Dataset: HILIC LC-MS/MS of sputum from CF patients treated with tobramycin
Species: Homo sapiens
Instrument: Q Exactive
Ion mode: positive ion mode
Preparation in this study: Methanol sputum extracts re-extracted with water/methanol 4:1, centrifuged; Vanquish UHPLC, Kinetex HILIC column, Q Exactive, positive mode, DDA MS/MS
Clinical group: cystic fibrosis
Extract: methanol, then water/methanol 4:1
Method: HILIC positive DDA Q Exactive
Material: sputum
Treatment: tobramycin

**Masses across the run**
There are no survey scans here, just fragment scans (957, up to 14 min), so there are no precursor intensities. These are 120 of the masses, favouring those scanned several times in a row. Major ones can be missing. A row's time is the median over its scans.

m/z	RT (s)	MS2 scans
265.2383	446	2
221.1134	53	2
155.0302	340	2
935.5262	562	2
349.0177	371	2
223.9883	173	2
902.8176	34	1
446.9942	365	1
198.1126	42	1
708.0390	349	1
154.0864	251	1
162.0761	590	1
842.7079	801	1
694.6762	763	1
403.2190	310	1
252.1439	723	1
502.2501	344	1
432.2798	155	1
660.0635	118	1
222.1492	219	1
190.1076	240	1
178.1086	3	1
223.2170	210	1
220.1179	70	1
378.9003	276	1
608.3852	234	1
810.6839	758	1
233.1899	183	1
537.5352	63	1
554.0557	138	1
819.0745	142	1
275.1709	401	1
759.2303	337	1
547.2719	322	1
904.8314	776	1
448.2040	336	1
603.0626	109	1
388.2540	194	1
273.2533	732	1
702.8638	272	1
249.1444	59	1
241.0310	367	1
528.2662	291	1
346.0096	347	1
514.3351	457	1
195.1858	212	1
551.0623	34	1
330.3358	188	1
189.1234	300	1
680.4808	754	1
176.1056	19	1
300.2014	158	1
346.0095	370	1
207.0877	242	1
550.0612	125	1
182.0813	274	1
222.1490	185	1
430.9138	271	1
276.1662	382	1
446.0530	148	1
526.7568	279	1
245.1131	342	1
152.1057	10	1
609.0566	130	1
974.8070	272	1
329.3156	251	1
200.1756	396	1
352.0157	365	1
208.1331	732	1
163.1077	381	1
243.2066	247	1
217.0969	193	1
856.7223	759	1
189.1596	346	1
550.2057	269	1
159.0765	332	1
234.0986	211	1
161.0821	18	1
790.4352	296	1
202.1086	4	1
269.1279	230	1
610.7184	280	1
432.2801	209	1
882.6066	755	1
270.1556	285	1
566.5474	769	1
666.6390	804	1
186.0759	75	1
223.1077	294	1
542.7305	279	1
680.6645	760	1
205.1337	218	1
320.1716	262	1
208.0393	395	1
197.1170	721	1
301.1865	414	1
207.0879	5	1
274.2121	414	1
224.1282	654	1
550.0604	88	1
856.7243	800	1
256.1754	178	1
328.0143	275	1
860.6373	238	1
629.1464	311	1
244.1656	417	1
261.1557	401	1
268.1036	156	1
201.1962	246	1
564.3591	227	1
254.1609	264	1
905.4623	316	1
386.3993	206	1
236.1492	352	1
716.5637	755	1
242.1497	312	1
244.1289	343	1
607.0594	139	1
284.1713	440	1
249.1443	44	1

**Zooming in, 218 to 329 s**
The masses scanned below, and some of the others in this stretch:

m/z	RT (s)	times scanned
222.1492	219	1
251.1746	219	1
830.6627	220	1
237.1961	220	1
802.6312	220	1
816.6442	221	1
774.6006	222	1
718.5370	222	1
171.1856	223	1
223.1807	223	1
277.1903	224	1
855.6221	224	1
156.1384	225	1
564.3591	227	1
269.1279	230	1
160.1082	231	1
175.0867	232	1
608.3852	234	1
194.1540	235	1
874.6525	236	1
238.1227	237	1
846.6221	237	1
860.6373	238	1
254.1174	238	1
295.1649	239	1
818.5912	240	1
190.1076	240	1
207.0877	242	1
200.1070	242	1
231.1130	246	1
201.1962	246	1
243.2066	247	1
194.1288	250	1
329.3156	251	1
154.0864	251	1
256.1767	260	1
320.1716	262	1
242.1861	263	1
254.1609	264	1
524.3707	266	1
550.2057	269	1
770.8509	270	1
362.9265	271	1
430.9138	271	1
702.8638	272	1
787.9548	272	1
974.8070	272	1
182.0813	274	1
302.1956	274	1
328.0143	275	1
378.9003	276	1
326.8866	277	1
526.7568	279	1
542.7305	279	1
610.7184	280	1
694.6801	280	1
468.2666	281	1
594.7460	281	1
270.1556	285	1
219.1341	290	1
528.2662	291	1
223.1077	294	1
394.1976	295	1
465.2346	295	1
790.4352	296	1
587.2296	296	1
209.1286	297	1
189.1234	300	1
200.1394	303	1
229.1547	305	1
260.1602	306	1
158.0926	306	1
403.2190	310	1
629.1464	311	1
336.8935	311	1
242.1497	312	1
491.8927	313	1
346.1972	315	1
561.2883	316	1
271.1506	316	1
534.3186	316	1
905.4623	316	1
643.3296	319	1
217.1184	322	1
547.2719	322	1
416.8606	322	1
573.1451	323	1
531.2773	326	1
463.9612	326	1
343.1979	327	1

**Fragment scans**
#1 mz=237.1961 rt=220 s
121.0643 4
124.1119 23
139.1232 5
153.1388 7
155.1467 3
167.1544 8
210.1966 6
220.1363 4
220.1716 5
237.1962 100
Ion C14H25N2O+, likely [M+H]+ of C14H24N2O; structure open.

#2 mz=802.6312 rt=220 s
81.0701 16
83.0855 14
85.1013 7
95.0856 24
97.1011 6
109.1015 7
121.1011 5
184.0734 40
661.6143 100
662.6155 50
Ion formula C45H89NO8P+; adduct and structure open.

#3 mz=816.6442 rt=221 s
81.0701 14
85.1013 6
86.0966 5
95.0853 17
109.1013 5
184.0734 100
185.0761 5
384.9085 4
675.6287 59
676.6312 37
Ion formula C46H91NO8P+; adduct and structure open. Class: Glycerophospholipids.

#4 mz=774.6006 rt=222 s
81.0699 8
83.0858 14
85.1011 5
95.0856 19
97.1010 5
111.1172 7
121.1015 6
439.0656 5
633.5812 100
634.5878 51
Fragments: 634.5878 C37H81NO4P+, 633.5812 C41H77O4+, 95.0856 C7H11+. PE 38:1, C43H84NO8P, [M+H]+; phosphatidylethanolamine by its class-specific fragments.

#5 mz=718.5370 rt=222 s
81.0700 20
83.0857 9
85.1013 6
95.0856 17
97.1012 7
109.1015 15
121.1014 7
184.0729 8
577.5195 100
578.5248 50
Ion formula C39H77NO8P+; adduct and structure open. Class: Glycerophospholipids.

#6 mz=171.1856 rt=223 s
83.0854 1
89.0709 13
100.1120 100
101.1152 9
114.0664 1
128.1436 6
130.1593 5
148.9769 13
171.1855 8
Fragment formulas: 130.1593 C8H20N+, 128.1436 C8H18N+, 100.1120 C6H14N+. Ion C10H23N2+, likely [M+H]+ of C10H22N2; structure open.

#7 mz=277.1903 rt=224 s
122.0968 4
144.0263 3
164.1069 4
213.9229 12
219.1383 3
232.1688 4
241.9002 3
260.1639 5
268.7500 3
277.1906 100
Precursor loses NH3 to 260.1639, CH3NO to 232.1688. Ion formula probably C16H25N2O2+. This ion alone may not settle the call.

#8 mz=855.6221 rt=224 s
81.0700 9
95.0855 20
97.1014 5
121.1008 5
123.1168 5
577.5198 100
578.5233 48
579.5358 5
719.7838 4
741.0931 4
Fragments with one fitting formula: 123.1168 C9H15+, 97.1014 C7H13+, 95.0855 C7H11+, 81.0700 C6H9+. No formula scored well. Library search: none.

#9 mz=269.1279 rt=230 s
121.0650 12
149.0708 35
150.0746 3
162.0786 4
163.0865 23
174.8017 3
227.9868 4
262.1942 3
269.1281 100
Fragments with one fitting formula: 121.0650 C8H9O+. Tentative formulas, best first: C16H17N2O2+, score 0.85. If right, neutral C16H16N2O2, [M+H]+. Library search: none.

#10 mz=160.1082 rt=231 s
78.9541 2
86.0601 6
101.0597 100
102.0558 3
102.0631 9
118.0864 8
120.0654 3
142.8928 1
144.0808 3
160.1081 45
Ion C6H14N3O2+, likely [M+H]+ of C6H13N3O2; structure open. Class: Carboxylic acids and derivatives.
Structure candidates for C6H13N3O2 [M+H]+, most likely first: Guanidinobutyric acid methyl ester, COC(=O)CCCNC(=N)N 0.36; delta-guanidinovaleric acid, N=C(N)NCCCCC(=O)O 0.07; other 0.57

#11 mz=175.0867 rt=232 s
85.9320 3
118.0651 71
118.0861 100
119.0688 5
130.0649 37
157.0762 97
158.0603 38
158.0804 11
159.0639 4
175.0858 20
Precursor loses NH3 to 158.0603, H2O to 157.0762, CH3NO to 130.0649. Peaks explained: 158.0603 C10H8NO+, 157.0762 C10H9N2+, 118.0651 C8H8N+. Ion C10H11N2O+, likely [M+H]+ of C10H10N2O; structure open.
Structure candidates for C10H10N2O [M+H]+, most likely first: 2-amino-1-(1H-indol-3-yl)ethanone, NCC(=O)c1c[nH]c2ccccc12 0.33; other 0.67

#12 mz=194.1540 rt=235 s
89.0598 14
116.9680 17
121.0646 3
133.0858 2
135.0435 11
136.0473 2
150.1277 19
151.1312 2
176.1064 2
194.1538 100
Fragments with one fitting formula: 150.1277 C10H16N+, 121.0646 C8H9O+. No formula scored well. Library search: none.

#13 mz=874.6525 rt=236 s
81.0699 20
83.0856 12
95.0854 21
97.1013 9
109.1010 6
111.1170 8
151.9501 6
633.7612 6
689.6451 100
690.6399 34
[M+H]+ of PS 42:1, C48H92NO10P (rule-based lipid annotation).

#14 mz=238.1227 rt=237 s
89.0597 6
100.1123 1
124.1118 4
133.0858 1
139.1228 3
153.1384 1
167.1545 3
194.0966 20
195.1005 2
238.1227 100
Tentative formulas, best first: C16H16NO+, score 0.81. If right, neutral C16H15NO, [M+H]+. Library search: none.

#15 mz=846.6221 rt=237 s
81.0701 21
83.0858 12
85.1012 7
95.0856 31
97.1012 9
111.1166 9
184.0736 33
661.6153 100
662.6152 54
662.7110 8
Fragments: 661.6153 C43H81O4+, 111.1166 C8H15+, 97.1012 C7H13+, 95.0856 C7H11+, 83.0858 C6H11+, 81.0701 C6H9+. Lipid: PS 40:1 (C46H88NO10P, [M+H]+). Only the total of carbons and double bonds is known.

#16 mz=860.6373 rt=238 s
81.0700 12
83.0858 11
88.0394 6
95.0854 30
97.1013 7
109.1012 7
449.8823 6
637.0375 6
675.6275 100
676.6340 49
Assigned ions: 676.6340 C40H87NO4P+, 675.6275 C44H83O4+, 109.1012 C8H13+, 95.0854 C7H11+, 83.0858 C6H11+, 81.0700 C6H9+. Level 3: PS 41:1 | C47H90NO10P | [M+H]+. Only the total of carbons and double bonds is known.

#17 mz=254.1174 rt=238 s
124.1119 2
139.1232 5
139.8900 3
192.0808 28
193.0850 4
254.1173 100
Ion formula C16H16NO2+; adduct and structure open.
Structure candidates for C16H15NO2 [M+H]+, most likely first: 5-methyl-3,4-diphenyl-4H-1,2-oxazol-5-ol, CC1(O)ON=C(c2ccccc2)C1c1ccccc1 0.35; other 0.65

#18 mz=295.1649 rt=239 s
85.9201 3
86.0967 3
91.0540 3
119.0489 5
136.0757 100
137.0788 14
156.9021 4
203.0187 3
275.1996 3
Peaks explained: 136.0757 C8H10NO+, 119.0489 C8H7O+. H-Tyr-Leu-OH, CC(C)CC(NC(=O)C(N)Cc1ccc(O)cc1)C(=O)O or a close isomer (C15H22N2O4, [M+H]+).
Structure candidates for C15H22N2O4 [M+H]+, most likely first: H-Tyr-Leu-OH, CC(C)CC(NC(=O)C(N)Cc1ccc(O)cc1)C(=O)O 0.40; H-Tyr-Ile-OH, CCC(C)C(NC(=O)C(N)Cc1ccc(O)cc1)C(=O)O 0.09; other 0.51

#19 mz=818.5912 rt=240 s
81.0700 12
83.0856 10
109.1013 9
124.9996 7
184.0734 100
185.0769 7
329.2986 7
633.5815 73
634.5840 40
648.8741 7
Lipid: PS 38:1 (C44H84NO10P, [M+H]+).

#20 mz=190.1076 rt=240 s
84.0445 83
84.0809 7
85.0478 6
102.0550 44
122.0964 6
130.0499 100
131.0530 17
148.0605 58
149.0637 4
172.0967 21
Ion formula C8H16NO4+; adduct and structure open. Class: Carboxylic acids and derivatives.

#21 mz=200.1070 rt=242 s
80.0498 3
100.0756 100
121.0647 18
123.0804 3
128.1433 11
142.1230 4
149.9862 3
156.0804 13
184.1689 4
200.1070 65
Ion formula C13H14NO+; adduct and structure open.

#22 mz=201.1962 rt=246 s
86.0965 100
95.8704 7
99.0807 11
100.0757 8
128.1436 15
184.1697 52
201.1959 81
Precursor loses NH3 to 184.1697. [M+H]+ of C11H24N2O; a weak lead is N-(5-aminopentyl)hexanamide, CCCCCC(=O)NCCCCCN or something close to it. The candidate was generated in silico. Class: Carboximidic acids and derivatives.

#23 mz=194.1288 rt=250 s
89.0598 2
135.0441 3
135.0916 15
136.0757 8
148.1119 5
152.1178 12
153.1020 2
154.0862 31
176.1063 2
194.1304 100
Precursor loses C2H2O to 152.1178. Fragments with one fitting formula: 152.1178 C8H14N3+, 148.1119 C10H14N+, 136.0757 C8H10NO+, 135.0916 C8H11N2+. No formula scored well. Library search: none.

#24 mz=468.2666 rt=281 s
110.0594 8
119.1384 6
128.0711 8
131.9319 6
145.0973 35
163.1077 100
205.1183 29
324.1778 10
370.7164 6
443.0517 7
Assigned product ions: 205.1183 C8H17N2O4+, 163.1077 C6H15N2O3+, 145.0973 C6H13N2O2+. [M+H]+ of C18H37N5O9, probably Tobramycin, NCC1OC(OC2C(N)CC(N)C(OC3OC(CO)C(O)C(N)C3O)C2O)C(N)CC1O. Class: Organooxygen compounds.
Structure candidates for C18H37N5O9 [M+H]+, most likely first: Tobramycin, NCC1OC(OC2C(N)CC(N)C(OC3OC(CO)C(O)C(N)C3O)C2O)C(N)CC1O 0.86; other 0.14

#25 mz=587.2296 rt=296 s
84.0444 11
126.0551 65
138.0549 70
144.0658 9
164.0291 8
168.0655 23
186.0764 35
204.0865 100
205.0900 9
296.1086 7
Ion C22H39N2O16+, likely [M+H]+ of C22H38N2O16; structure open. Class: Organooxygen compounds.
Structure candidates for C22H38N2O16 [M+H]+, most likely first: beta-Gal-(1->3)-[beta-GlcNAc-(1->6)]-GalNAc, CC(=O)NC1C(OCC2OC(O)C(NC(C)=O)C(OC3OC(CO)C(O)C(O)C3O)C2O)OC(CO)C(O)C1O 0.22; other 0.78

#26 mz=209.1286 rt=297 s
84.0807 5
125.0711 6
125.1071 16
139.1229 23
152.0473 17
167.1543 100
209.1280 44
Ion formula probably C11H17N2O2+. Some main peaks are unassigned, so the spectrum may be mixed.

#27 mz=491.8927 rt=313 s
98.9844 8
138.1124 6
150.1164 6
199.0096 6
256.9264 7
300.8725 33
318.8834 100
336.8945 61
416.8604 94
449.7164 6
Reads as inorganic or metal-containing ion.

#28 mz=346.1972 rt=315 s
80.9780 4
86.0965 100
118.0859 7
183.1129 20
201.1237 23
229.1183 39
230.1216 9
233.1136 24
Assigned product ions: 233.1136 C9H17N2O5+, 229.1183 C10H17N2O4+, 201.1237 C9H17N2O3+, 86.0965 C5H12N+. [M+H]+ of C15H27N3O6; a weak lead is Leu-Asp-Val, CC(C)CC(N)C(=O)NC(CC(=O)O)C(=O)NC(C(=O)O)C(C)C or something close to it.
Structure candidates for C15H27N3O6 [M+H]+, most likely first: Leu-Asp-Val, CC(C)CC(N)C(=O)NC(CC(=O)O)C(=O)NC(C(=O)O)C(C)C 0.22; Ile-Asp-Val, CCC(C)C(N)C(=O)NC(CC(=O)O)C(=O)NC(C(=O)O)C(C)C 0.04; other 0.74

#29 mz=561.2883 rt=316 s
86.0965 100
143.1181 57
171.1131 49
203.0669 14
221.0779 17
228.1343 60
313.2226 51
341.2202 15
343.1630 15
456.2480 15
Fragments with one fitting formula: 171.1131 C8H15N2O2+, 143.1181 C7H15N2O+, 86.0965 C5H12N+. No formula scored well. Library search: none.

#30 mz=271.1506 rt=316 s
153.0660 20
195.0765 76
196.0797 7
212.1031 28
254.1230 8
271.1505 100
Precursor loses NH3 to 254.1230. Ion C10H19N6O3+, likely [M+H]+ of C10H18N6O3; structure open. Class: Carboxylic acids and derivatives. This scan alone may not settle the call.
Structure candidates for C10H18N6O3 [M+H]+, most likely first: N=C(N)NCCCC1NC(=O)C(CC(N)=O)NC1=O (in silico) 0.11; other 0.89

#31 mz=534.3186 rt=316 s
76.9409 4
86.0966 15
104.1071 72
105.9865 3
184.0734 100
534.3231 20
Probably PC 18:2, C26H48NO8P, as [M+H]+.

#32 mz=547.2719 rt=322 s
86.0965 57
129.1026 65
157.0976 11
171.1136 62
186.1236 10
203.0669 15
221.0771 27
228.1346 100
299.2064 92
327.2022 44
Ion formula probably C22H39N6O10+. This ion alone may not settle the call.

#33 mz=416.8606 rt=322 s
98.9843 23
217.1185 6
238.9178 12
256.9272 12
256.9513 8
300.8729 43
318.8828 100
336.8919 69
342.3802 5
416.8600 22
Reads as inorganic or metal-containing ion.

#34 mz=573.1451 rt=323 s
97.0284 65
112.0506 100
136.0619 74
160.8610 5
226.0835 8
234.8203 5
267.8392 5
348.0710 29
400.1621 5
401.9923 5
[M+H]+ of C19H25N8O11P; a weak lead is Nc1ccn(C2OC(CO)C(O)C2OP(=O)(O)OCC2OC(n3cnc4c(N)ncnc43)C(O)C2O)c(=O)n1 or something close to it. Class: Pyrimidine nucleotides.

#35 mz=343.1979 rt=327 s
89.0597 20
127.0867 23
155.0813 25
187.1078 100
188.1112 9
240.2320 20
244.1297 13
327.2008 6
Ion C15H27N4O5+, likely [M+H]+ of C15H26N4O5; structure open. This scan alone may not settle the call.
Structure candidates for C15H26N4O5 [M+H]+, most likely first: CC(NC(=O)C1CCCN1C(=O)CNC(=O)C(N)C(C)C)C(=O)O (in silico) 0.16; other 0.84

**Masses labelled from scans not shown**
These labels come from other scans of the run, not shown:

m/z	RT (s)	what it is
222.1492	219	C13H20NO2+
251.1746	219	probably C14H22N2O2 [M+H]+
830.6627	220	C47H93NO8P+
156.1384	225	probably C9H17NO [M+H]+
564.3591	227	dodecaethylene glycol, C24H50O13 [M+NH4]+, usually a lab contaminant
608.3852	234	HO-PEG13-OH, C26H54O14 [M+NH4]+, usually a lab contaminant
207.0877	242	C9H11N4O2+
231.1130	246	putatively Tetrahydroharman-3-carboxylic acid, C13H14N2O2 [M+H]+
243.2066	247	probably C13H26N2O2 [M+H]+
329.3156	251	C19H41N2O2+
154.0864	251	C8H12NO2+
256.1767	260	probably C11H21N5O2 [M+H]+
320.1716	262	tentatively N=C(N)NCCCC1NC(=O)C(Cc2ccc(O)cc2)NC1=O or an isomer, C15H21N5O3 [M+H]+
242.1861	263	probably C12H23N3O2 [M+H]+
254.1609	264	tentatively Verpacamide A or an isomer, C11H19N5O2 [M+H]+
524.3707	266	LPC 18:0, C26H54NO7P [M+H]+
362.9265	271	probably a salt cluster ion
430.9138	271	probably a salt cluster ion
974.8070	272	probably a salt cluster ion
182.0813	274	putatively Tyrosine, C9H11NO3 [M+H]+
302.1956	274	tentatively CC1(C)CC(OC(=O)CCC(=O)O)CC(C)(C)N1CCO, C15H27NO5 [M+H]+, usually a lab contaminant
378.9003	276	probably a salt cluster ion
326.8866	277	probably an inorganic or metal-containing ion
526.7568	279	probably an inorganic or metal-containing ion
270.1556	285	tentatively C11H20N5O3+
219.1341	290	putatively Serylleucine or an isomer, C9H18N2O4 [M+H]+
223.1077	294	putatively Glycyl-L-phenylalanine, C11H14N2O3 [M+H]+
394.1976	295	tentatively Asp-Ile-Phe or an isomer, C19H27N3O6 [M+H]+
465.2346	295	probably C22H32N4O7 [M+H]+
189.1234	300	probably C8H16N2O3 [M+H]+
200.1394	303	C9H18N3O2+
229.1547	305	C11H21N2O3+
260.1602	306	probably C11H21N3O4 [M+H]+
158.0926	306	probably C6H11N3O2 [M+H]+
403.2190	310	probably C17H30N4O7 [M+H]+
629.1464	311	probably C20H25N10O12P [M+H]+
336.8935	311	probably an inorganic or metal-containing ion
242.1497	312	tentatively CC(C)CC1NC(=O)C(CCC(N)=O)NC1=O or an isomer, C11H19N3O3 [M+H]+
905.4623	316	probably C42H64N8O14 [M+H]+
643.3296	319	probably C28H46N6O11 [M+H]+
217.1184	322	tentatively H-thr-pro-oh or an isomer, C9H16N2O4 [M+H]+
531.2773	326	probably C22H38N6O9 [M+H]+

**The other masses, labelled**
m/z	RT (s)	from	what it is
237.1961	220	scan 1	probably C14H24N2O [M+H]+
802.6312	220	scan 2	C45H89NO8P+
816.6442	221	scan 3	C46H91NO8P+
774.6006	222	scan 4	PE 38:1, C43H84NO8P [M+H]+
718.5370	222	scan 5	C39H77NO8P+
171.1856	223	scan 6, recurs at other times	probably C10H22N2 [M+H]+ (perhaps background, or a peak's tail)
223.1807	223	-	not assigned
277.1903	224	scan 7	tentatively C16H25N2O2+
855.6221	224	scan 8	not assigned
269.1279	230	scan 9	not assigned
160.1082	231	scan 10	probably C6H13N3O2 [M+H]+
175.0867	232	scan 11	probably C10H10N2O [M+H]+
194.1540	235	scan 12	not assigned
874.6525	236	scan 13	PS 42:1, C48H92NO10P [M+H]+
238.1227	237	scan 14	not assigned
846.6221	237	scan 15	PS 40:1, C46H88NO10P [M+H]+
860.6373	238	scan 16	PS 41:1, C47H90NO10P [M+H]+
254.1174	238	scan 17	C16H16NO2+
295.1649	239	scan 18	H-Tyr-Leu-OH or an isomer, C15H22N2O4 [M+H]+
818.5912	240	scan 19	PS 38:1, C44H84NO10P [M+H]+
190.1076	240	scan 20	C8H16NO4+
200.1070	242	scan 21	C13H14NO+
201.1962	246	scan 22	tentatively N-(5-aminopentyl)hexanamide or an isomer, C11H24N2O [M+H]+
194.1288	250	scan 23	not assigned
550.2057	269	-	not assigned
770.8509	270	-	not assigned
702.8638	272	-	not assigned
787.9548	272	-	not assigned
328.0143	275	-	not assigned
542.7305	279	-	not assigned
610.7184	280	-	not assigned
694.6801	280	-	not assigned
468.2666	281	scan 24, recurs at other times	likely Tobramycin, C18H37N5O9 [M+H]+ (perhaps background, or a peak's tail)
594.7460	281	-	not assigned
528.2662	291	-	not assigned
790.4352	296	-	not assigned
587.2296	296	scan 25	probably C22H38N2O16 [M+H]+
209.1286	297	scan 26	tentatively C11H17N2O2+ (the spectrum may be mixed)
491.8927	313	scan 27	probably an inorganic or metal-containing ion
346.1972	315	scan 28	tentatively Leu-Asp-Val or an isomer, C15H27N3O6 [M+H]+
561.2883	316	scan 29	not assigned
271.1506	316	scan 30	probably C10H18N6O3 [M+H]+
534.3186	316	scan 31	likely PC 18:2, C26H48NO8P [M+H]+
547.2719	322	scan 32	tentatively C22H39N6O10+
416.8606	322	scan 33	probably an inorganic or metal-containing ion
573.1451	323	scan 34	tentatively Nc1ccn(C2OC(CO)C(O)C2OP(=O)(O)OCC2OC(n3cnc4c(N)ncnc43)C(O)C2O)c(=O)n1 or an isomer, C19H25N8O11P [M+H]+
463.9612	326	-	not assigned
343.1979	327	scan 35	probably C15H26N4O5 [M+H]+